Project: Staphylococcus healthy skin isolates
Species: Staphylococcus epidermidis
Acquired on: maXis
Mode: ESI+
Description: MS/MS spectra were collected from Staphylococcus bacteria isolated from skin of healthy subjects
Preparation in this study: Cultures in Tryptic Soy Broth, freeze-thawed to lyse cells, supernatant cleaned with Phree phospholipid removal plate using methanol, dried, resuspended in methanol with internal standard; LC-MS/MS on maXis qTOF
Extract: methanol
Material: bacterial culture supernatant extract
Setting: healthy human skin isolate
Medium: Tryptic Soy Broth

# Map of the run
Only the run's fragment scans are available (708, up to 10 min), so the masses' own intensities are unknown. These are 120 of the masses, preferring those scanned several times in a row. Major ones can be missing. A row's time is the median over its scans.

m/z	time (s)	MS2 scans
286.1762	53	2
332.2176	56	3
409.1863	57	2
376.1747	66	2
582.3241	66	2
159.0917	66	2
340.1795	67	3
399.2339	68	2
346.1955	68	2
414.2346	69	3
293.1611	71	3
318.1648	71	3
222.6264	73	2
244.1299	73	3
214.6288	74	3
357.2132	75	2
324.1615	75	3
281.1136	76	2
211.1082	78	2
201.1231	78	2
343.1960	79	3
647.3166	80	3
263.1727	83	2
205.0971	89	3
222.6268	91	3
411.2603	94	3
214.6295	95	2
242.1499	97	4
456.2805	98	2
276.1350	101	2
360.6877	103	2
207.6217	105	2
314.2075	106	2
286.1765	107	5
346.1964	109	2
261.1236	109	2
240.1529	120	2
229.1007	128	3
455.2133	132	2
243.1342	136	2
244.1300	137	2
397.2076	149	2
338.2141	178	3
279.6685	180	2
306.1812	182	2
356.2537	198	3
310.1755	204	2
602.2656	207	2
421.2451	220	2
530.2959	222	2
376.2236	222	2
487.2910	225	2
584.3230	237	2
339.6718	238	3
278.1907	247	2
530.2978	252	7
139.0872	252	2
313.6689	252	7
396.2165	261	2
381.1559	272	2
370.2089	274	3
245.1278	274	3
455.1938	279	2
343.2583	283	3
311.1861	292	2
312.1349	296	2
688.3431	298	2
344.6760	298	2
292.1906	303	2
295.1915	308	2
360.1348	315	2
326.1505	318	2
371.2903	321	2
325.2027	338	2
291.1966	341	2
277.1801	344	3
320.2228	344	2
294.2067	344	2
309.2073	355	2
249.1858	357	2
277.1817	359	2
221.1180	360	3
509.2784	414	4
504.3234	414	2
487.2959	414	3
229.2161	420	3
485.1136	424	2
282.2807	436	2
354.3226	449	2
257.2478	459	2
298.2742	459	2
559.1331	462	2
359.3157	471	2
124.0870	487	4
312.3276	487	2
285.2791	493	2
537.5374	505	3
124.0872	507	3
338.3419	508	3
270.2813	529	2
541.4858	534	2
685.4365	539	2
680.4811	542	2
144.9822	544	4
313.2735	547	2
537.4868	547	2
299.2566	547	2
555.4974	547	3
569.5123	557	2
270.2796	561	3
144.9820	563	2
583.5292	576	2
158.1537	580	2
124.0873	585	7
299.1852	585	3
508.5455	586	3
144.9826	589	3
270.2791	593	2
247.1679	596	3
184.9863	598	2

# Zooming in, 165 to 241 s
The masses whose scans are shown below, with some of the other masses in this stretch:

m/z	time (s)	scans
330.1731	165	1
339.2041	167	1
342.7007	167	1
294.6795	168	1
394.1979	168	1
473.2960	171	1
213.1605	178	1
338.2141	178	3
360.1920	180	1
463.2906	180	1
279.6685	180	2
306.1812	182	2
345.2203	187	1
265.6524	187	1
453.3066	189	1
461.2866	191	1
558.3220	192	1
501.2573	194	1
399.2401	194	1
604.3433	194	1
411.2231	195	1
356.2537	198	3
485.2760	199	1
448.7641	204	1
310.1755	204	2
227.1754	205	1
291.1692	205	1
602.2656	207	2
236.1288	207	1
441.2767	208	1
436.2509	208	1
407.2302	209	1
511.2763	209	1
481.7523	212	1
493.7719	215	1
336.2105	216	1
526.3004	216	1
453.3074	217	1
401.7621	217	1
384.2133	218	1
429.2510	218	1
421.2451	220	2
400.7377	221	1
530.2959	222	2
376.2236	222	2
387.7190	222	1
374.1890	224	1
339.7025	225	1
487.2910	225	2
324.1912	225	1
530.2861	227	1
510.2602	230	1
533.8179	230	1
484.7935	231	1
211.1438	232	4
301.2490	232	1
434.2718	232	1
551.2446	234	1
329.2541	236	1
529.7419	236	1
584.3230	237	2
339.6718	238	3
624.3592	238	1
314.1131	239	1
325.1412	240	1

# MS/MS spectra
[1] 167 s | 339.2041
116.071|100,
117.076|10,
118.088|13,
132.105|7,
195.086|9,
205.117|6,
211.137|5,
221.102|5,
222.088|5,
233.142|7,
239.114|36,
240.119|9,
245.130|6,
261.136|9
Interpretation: Ion formula probably C16H27N4O4+.
Annotated peaks: 261.136 C13H17N4O2+ | 245.130 C14H17N2O2+ | 239.114 C10H15N4O3+ | 233.142 C12H17N4O+ | 222.088 C10H12N3O3+ | 221.102 C10H13N4O2+ | 205.117 C8H17N2O4+ | 195.086 C8H11N4O2+ | 116.071 C5H10NO2+

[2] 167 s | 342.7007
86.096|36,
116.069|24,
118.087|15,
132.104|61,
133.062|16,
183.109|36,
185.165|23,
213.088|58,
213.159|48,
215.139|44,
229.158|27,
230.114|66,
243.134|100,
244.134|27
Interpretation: Fragments with one fitting formula: 132.104 C6H14NO2+, 118.087 C5H12NO2+, 116.069 C5H10NO2+, 86.096 C5H12N+. Commonly read as 86.096 (leucine or isoleucine immonium), though other structures fit. Formula: undetermined. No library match.

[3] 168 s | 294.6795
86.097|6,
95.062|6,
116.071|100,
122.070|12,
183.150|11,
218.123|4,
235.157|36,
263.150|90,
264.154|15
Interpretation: Fragments with one fitting formula: 86.097 C5H12N+. Formula: undetermined. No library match.

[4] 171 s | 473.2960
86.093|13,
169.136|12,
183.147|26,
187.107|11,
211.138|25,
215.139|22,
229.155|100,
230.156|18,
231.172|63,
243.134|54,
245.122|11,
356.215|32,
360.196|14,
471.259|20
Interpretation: Likely formula C22H40N4O7 ([M+H]+, ion C22H41N4O7+). This scan alone may not settle the call.
Annotated peaks: 356.215 C17H30N3O5+ | 245.122 C9H17N4O4+ | 243.134 C11H19N2O4+ | 229.155 C11H21N2O3+ | 215.139 C10H19N2O3+ | 211.138 C6H19N4O4+ | 187.107 C8H15N2O3+ | 183.147 C10H19N2O+

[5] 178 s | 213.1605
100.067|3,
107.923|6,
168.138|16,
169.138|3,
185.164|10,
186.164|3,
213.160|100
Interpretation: Tentatively Brivaracetam, CCCC1CC(=O)N(C(CC)C(N)=O)C1 (C11H20N2O2, [M+H]+).
Chance of each structure for C11H20N2O2 [M+H]+: Brivaracetam, CCCC1CC(=O)N(C(CC)C(N)=O)C1: 61% | none of these: 39%
Annotated peaks: 213.160 C11H21N2O2+ precursor | 185.164 C10H21N2O+ | 168.138 C10H18NO+

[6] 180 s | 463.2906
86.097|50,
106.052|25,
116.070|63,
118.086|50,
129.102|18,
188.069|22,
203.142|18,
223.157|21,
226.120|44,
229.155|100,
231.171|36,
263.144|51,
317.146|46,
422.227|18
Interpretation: Ion formula probably C22H40N4NaO5+. Another ion of the same compound would help confirm this.
Annotated peaks: 317.146 C15H22N2NaO4+ | 263.144 C19H19O+ | 129.102 C6H13N2O+ | 118.086 C5H12NO2+ | 116.070 C5H10NO2+ | 86.097 C5H12N+

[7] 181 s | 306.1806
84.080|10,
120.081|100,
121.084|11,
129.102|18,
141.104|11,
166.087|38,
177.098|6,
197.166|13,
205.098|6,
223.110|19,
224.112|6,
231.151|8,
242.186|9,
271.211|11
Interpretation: Fragments with one fitting formula: 84.080 C5H10N+. Tentative formulas, best first: C16H24N3O3+ 0.33. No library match.

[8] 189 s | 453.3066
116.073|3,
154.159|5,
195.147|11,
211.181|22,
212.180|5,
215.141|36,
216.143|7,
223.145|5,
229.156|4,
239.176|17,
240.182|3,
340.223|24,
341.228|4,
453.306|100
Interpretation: Likely formula C23H40N4O5 ([M+H]+, ion C23H41N4O5+).
Annotated peaks: 453.306 C23H41N4O5+ precursor | 239.176 C13H23N2O2+ | 211.181 C12H23N2O+ | 154.159 C10H20N+

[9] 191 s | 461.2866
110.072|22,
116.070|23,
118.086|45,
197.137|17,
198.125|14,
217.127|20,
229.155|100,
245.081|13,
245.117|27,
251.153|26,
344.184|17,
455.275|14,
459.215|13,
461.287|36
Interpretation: Fragments with one fitting formula: 118.086 C5H12NO2+, 116.070 C5H10NO2+. Formula: undetermined. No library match.

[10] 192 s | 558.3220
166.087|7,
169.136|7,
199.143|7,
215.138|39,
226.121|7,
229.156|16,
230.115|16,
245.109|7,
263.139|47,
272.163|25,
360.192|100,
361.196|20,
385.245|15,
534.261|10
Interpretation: Tentatively CC(C)C(N)C(=O)NC(C(=O)N1CCCC1C(=O)N1CCCC1C(=O)NC(Cc1ccccc1)C(=O)O)C(C)C or a related isomer (C29H43N5O6, [M+H]+). This scan alone may not settle the call.
Annotated peaks: 360.192 C19H26N3O4+ | 263.139 C14H19N2O3+ | 245.109 C17H13N2+ | 215.138 C10H19N2O3+ | 199.143 C10H19N2O2+ | 166.087 C9H12NO2+

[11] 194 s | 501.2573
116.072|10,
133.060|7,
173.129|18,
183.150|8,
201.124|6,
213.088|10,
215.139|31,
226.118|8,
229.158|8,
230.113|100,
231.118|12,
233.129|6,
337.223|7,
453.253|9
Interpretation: Fragments with one fitting formula: 116.072 C5H10NO2+. Tentative formulas, best first: C27H37N2O7+ 0.08. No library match.

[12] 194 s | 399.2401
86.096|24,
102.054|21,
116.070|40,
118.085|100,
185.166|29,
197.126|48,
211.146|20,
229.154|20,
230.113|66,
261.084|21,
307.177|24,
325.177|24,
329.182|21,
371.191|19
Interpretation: Fragments with one fitting formula: 118.085 C5H12NO2+, 116.070 C5H10NO2+, 102.054 C4H8NO2+, 86.096 C5H12N+. Commonly read as 86.096 (leucine or isoleucine immonium), though other structures fit. Formula: undetermined. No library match.

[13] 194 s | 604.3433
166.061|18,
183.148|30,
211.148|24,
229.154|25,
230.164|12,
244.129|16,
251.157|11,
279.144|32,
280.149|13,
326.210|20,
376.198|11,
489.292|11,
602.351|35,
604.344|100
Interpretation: Likely formula C29H45N7O7 ([M+H]+, ion C29H46N7O7+). This scan alone may not settle the call.
Annotated peaks: 604.344 C29H46N7O7+ precursor | 376.198 C18H26N5O4+ | 251.157 C17H19N2+ | 230.164 C14H20N3+ | 229.154 C11H21N2O3+ | 211.148 C16H19+ | 183.148 C10H19N2O+ | 166.061 C7H8N3O2+

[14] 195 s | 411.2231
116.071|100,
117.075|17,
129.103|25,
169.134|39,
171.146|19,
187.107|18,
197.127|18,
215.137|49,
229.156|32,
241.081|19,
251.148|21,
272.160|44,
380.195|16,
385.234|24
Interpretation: Fragments with one fitting formula: 116.071 C5H10NO2+. Formula: undetermined. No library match.

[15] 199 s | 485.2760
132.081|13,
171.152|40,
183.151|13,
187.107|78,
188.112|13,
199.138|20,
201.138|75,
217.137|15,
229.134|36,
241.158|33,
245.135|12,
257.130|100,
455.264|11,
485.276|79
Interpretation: Likely formula C26H36N4O5 ([M+H]+, ion C26H37N4O5+). Likely class: Carboxylic acids and derivatives. This scan alone may not settle the call.
Annotated peaks: 485.276 C26H37N4O5+ precursor | 455.264 C25H35N4O4+ | 245.135 C19H17+ | 241.158 C17H21O+ | 229.134 C14H17N2O+ | 201.138 C13H17N2+ | 187.107 C8H15N2O3+ | 183.151 C10H19N2O+ | 132.081 C9H10N+

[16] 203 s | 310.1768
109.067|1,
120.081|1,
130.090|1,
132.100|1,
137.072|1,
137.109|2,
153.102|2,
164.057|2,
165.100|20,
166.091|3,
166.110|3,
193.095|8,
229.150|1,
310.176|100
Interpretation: Likely formula C15H23N3O4 ([M+H]+, ion C15H24N3O4+). Likely class: Carboxylic acids and derivatives. This scan alone may not settle the call.
Annotated peaks: 310.176 C15H24N3O4+ precursor | 193.095 C10H13N2O2+ | 153.102 C8H13N2O+ | 137.072 C7H9N2O+ | 132.100 C6H14NO2+ | 120.081 C8H10N+

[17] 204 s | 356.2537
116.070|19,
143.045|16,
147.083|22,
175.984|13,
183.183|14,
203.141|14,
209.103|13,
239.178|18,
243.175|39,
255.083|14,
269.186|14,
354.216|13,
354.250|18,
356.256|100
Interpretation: Ion formula probably C18H34N3O4+. This scan alone may not settle the call.

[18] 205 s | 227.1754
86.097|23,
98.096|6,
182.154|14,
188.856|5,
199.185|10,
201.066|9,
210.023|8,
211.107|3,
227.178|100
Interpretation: Mass differences fit CH3NO to 182.154. Fragments with one fitting formula: 98.096 C6H12N+, 86.097 C5H12N+. Commonly read as 86.097 (leucine or isoleucine immonium), though other structures fit. Formula: undetermined. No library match.

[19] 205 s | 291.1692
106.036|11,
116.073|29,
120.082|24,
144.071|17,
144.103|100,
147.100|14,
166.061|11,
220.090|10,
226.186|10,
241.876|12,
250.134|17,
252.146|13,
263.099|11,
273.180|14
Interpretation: Composition C16H23N2O3+; not identified further. This scan alone may not settle the call.
Chance of each structure for C16H24N2O4 [M+H-H2O]+: Bestatin, CC(C)CC(NC(=O)C(O)C(N)Cc1ccccc1)C(=O)O: 10% | none of these: 90%
Annotated peaks: 147.100 C7H15O3+ | 144.103 C7H14NO2+ | 120.082 C8H10N+

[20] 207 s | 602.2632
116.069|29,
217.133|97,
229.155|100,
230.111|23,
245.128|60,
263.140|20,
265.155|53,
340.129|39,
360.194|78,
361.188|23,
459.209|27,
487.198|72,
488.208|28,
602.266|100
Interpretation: Likely formula C29H39N5O7S ([M+H]+, ion C29H40N5O7S+). Likely class: Polypeptides. This scan alone may not settle the call.
Chance of each structure for C29H39N5O7S [M+H]+: CSCCC(NC(=O)C1CCC(=O)N1)C(=O)N1CCCC1C(=O)NC(Cc1ccccc1)C(=O)N1CCCC1C(=O)O (in silico): 12% | none of these: 88%
Annotated peaks: 602.266 C29H40N5O7S+ precursor | 245.128 C14H17N2O2+ | 229.155 C11H21N2O3+ | 217.133 C13H17N2O+

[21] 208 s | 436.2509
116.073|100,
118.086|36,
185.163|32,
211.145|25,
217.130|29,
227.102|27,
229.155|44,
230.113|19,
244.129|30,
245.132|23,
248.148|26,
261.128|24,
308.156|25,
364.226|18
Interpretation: Fragments with one fitting formula: 118.086 C5H12NO2+. Formula: undetermined. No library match.

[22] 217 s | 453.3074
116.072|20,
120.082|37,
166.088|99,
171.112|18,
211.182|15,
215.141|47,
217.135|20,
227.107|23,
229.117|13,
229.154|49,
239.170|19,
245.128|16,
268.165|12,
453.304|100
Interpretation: Fragments with one fitting formula: 116.072 C5H10NO2+. Formula: undetermined. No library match.

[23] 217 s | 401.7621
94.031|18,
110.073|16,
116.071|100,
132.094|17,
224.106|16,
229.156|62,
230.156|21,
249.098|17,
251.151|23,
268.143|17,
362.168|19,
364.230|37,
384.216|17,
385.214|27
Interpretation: Fragments with one fitting formula: 116.071 C5H10NO2+. Formula: undetermined. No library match.

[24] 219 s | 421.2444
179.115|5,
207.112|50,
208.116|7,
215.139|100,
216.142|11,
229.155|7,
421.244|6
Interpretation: Likely formula C21H32N4O5 ([M+H]+, ion C21H33N4O5+). This scan alone may not settle the call.
Annotated peaks: 421.244 C21H33N4O5+ precursor | 229.155 C11H21N2O3+ | 215.139 C10H19N2O3+ | 207.112 C11H15N2O2+ | 179.115 C5H15N4O3+

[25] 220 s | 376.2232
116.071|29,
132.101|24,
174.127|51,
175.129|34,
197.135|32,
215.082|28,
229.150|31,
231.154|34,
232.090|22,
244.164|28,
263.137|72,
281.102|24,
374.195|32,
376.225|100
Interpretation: Ion formula probably C20H30N3O4+. This scan alone may not settle the call.
Annotated peaks: 376.225 C20H30N3O4+ precursor | 263.137 C14H19N2O3+ | 244.164 C11H22N3O3+ | 215.082 C12H11N2O2+ | 174.127 C12H16N+ | 132.101 C6H14NO2+ | 116.071 C5H10NO2+

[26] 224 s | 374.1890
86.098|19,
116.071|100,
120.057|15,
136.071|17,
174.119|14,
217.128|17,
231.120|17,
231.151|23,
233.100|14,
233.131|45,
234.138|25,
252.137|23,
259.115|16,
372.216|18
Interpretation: Fragments with one fitting formula: 116.071 C5H10NO2+, 86.098 C5H12N+. Commonly read as 86.098 (leucine or isoleucine immonium), though other structures fit. Formula: undetermined. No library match.

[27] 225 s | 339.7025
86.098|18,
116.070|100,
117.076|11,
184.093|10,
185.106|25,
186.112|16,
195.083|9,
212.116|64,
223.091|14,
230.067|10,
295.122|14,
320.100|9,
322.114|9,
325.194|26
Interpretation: Fragments with one fitting formula: 116.070 C5H10NO2+, 86.098 C5H12N+. Commonly read as 86.098 (leucine or isoleucine immonium), though other structures fit. Formula: undetermined. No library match.

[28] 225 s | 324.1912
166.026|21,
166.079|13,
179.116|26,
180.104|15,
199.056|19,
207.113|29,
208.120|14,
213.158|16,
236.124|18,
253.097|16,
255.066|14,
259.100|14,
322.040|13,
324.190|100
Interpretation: Ion formula probably C16H26N3O4+. This scan alone may not settle the call.

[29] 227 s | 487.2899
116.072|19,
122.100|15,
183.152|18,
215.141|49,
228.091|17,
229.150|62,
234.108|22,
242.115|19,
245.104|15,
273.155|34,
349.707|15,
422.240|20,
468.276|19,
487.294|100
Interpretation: Likely formula C26H38N4O5 ([M+H]+, ion C26H39N4O5+). This scan alone may not settle the call.
Annotated peaks: 487.294 C26H39N4O5+ precursor | 422.240 C25H32N3O3+ | 273.155 C11H21N4O4+ | 234.108 C8H16N3O5+ | 116.072 C5H10NO2+

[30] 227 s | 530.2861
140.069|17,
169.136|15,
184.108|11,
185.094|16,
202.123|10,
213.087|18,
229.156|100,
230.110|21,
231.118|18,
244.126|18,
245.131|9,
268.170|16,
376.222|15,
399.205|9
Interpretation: Tentative formulas, best first: C26H45NO8P+ 0.35. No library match.

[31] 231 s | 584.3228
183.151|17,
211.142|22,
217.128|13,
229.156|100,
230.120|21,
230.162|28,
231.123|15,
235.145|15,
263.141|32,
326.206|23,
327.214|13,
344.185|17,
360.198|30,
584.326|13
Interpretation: Formula: undetermined. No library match.

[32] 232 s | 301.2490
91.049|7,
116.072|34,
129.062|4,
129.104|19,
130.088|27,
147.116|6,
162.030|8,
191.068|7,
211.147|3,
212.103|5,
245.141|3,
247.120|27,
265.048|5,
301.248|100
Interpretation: Composition C16H33N2O3+; not identified further. This scan alone may not settle the call.

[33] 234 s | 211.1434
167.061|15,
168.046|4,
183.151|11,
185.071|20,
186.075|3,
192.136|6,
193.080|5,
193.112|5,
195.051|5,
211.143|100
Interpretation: Ion formula probably C11H19N2O2+. This scan alone may not settle the call.

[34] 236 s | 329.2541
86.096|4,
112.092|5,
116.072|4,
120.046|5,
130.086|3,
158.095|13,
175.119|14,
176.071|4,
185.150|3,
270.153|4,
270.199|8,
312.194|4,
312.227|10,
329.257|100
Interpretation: Ion formula probably C16H33N4O3+.
Chance of each structure for C16H32N4O3 [M+H]+: C10:0 N-Acyl Arginine, CCCCCCCCCC(=O)NC(CCCNC(=N)N)C(=O)O (in silico): 11% | none of these: 89%
Annotated peaks: 329.257 C16H33N4O3+ precursor | 312.227 C16H30N3O3+ | 176.071 C10H10NO2+ | 175.119 C6H15N4O2+ | 158.095 C11H12N+ | 130.086 C6H12NO2+ | 120.046 C7H6NO+ | 116.072 C5H10NO2+ | 86.096 C5H12N+

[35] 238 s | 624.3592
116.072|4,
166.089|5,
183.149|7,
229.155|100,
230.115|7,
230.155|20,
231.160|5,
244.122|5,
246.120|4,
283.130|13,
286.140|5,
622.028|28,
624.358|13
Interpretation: Formula: undetermined. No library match.

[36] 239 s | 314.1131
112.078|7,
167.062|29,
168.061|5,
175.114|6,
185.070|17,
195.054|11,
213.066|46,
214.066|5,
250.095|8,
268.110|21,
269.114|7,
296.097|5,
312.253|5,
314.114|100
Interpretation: Tentatively CC(O)C(NC(=O)c1cc2c(cn1)[nH]c1ccccc12)C(=O)O (C16H15N3O4, [M+H]+).
Chance of each structure for C16H15N3O4 [M+H]+: CC(O)C(NC(=O)c1cc2c(cn1)[nH]c1ccccc12)C(=O)O: 56% | CC(O)C(NC(=O)c1nccc2c1[nH]c1ccccc12)C(=O)O (in silico): 4% | none of these: 40%
Annotated peaks: 314.114 C16H16N3O4+ precursor | 268.110 C15H14N3O2+ | 213.066 C12H9N2O2+ | 195.054 C12H7N2O+ | 185.070 C11H9N2O+

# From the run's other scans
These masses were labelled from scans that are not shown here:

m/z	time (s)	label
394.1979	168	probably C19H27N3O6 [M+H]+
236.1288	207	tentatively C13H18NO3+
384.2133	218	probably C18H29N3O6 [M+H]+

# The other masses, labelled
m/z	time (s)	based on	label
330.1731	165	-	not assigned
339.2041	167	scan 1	tentatively C16H27N4O4+
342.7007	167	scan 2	not assigned
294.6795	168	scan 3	not assigned
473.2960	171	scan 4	probably C22H40N4O7 [M+H]+
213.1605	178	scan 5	tentatively Brivaracetam, C11H20N2O2 [M+H]+
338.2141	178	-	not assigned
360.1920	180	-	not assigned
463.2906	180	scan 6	tentatively C22H40N4NaO5+
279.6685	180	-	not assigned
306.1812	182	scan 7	not assigned
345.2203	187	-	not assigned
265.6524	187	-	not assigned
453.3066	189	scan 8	probably C23H40N4O5 [M+H]+
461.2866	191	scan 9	not assigned
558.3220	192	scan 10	tentatively CC(C)C(N)C(=O)NC(C(=O)N1CCCC1C(=O)N1CCCC1C(=O)NC(Cc1ccccc1)C(=O)O)C(C)C or an isomer, C29H43N5O6 [M+H]+
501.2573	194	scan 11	not assigned
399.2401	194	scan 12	not assigned
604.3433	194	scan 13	probably C29H45N7O7 [M+H]+
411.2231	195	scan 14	not assigned
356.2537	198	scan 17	tentatively C18H34N3O4+
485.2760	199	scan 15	probably C26H36N4O5 [M+H]+
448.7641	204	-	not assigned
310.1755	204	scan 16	probably C15H23N3O4 [M+H]+
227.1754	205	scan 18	not assigned
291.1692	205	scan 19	probably C16H23N2O3+
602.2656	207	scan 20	probably C29H39N5O7S [M+H]+
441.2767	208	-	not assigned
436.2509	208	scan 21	not assigned
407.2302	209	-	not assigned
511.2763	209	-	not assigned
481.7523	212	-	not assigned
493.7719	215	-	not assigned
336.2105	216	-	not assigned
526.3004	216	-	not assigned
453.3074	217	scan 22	not assigned
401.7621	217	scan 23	not assigned
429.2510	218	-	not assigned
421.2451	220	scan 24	probably C21H32N4O5 [M+H]+
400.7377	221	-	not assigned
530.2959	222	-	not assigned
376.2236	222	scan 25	tentatively C20H30N3O4+
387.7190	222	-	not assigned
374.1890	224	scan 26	not assigned
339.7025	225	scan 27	not assigned
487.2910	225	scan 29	probably C26H38N4O5 [M+H]+
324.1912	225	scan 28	tentatively C16H26N3O4+
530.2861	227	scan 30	not assigned
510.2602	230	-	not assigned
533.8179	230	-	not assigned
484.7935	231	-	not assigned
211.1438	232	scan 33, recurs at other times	tentatively C11H19N2O2+ (perhaps background, or a peak's tail)
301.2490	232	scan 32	probably C16H33N2O3+
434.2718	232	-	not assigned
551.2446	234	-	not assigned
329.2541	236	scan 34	tentatively C16H33N4O3+
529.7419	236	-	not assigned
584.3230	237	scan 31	not assigned
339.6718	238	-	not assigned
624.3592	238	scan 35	not assigned
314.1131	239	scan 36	tentatively CC(O)C(NC(=O)c1cc2c(cn1)[nH]c1ccccc12)C(=O)O, C16H15N3O4 [M+H]+
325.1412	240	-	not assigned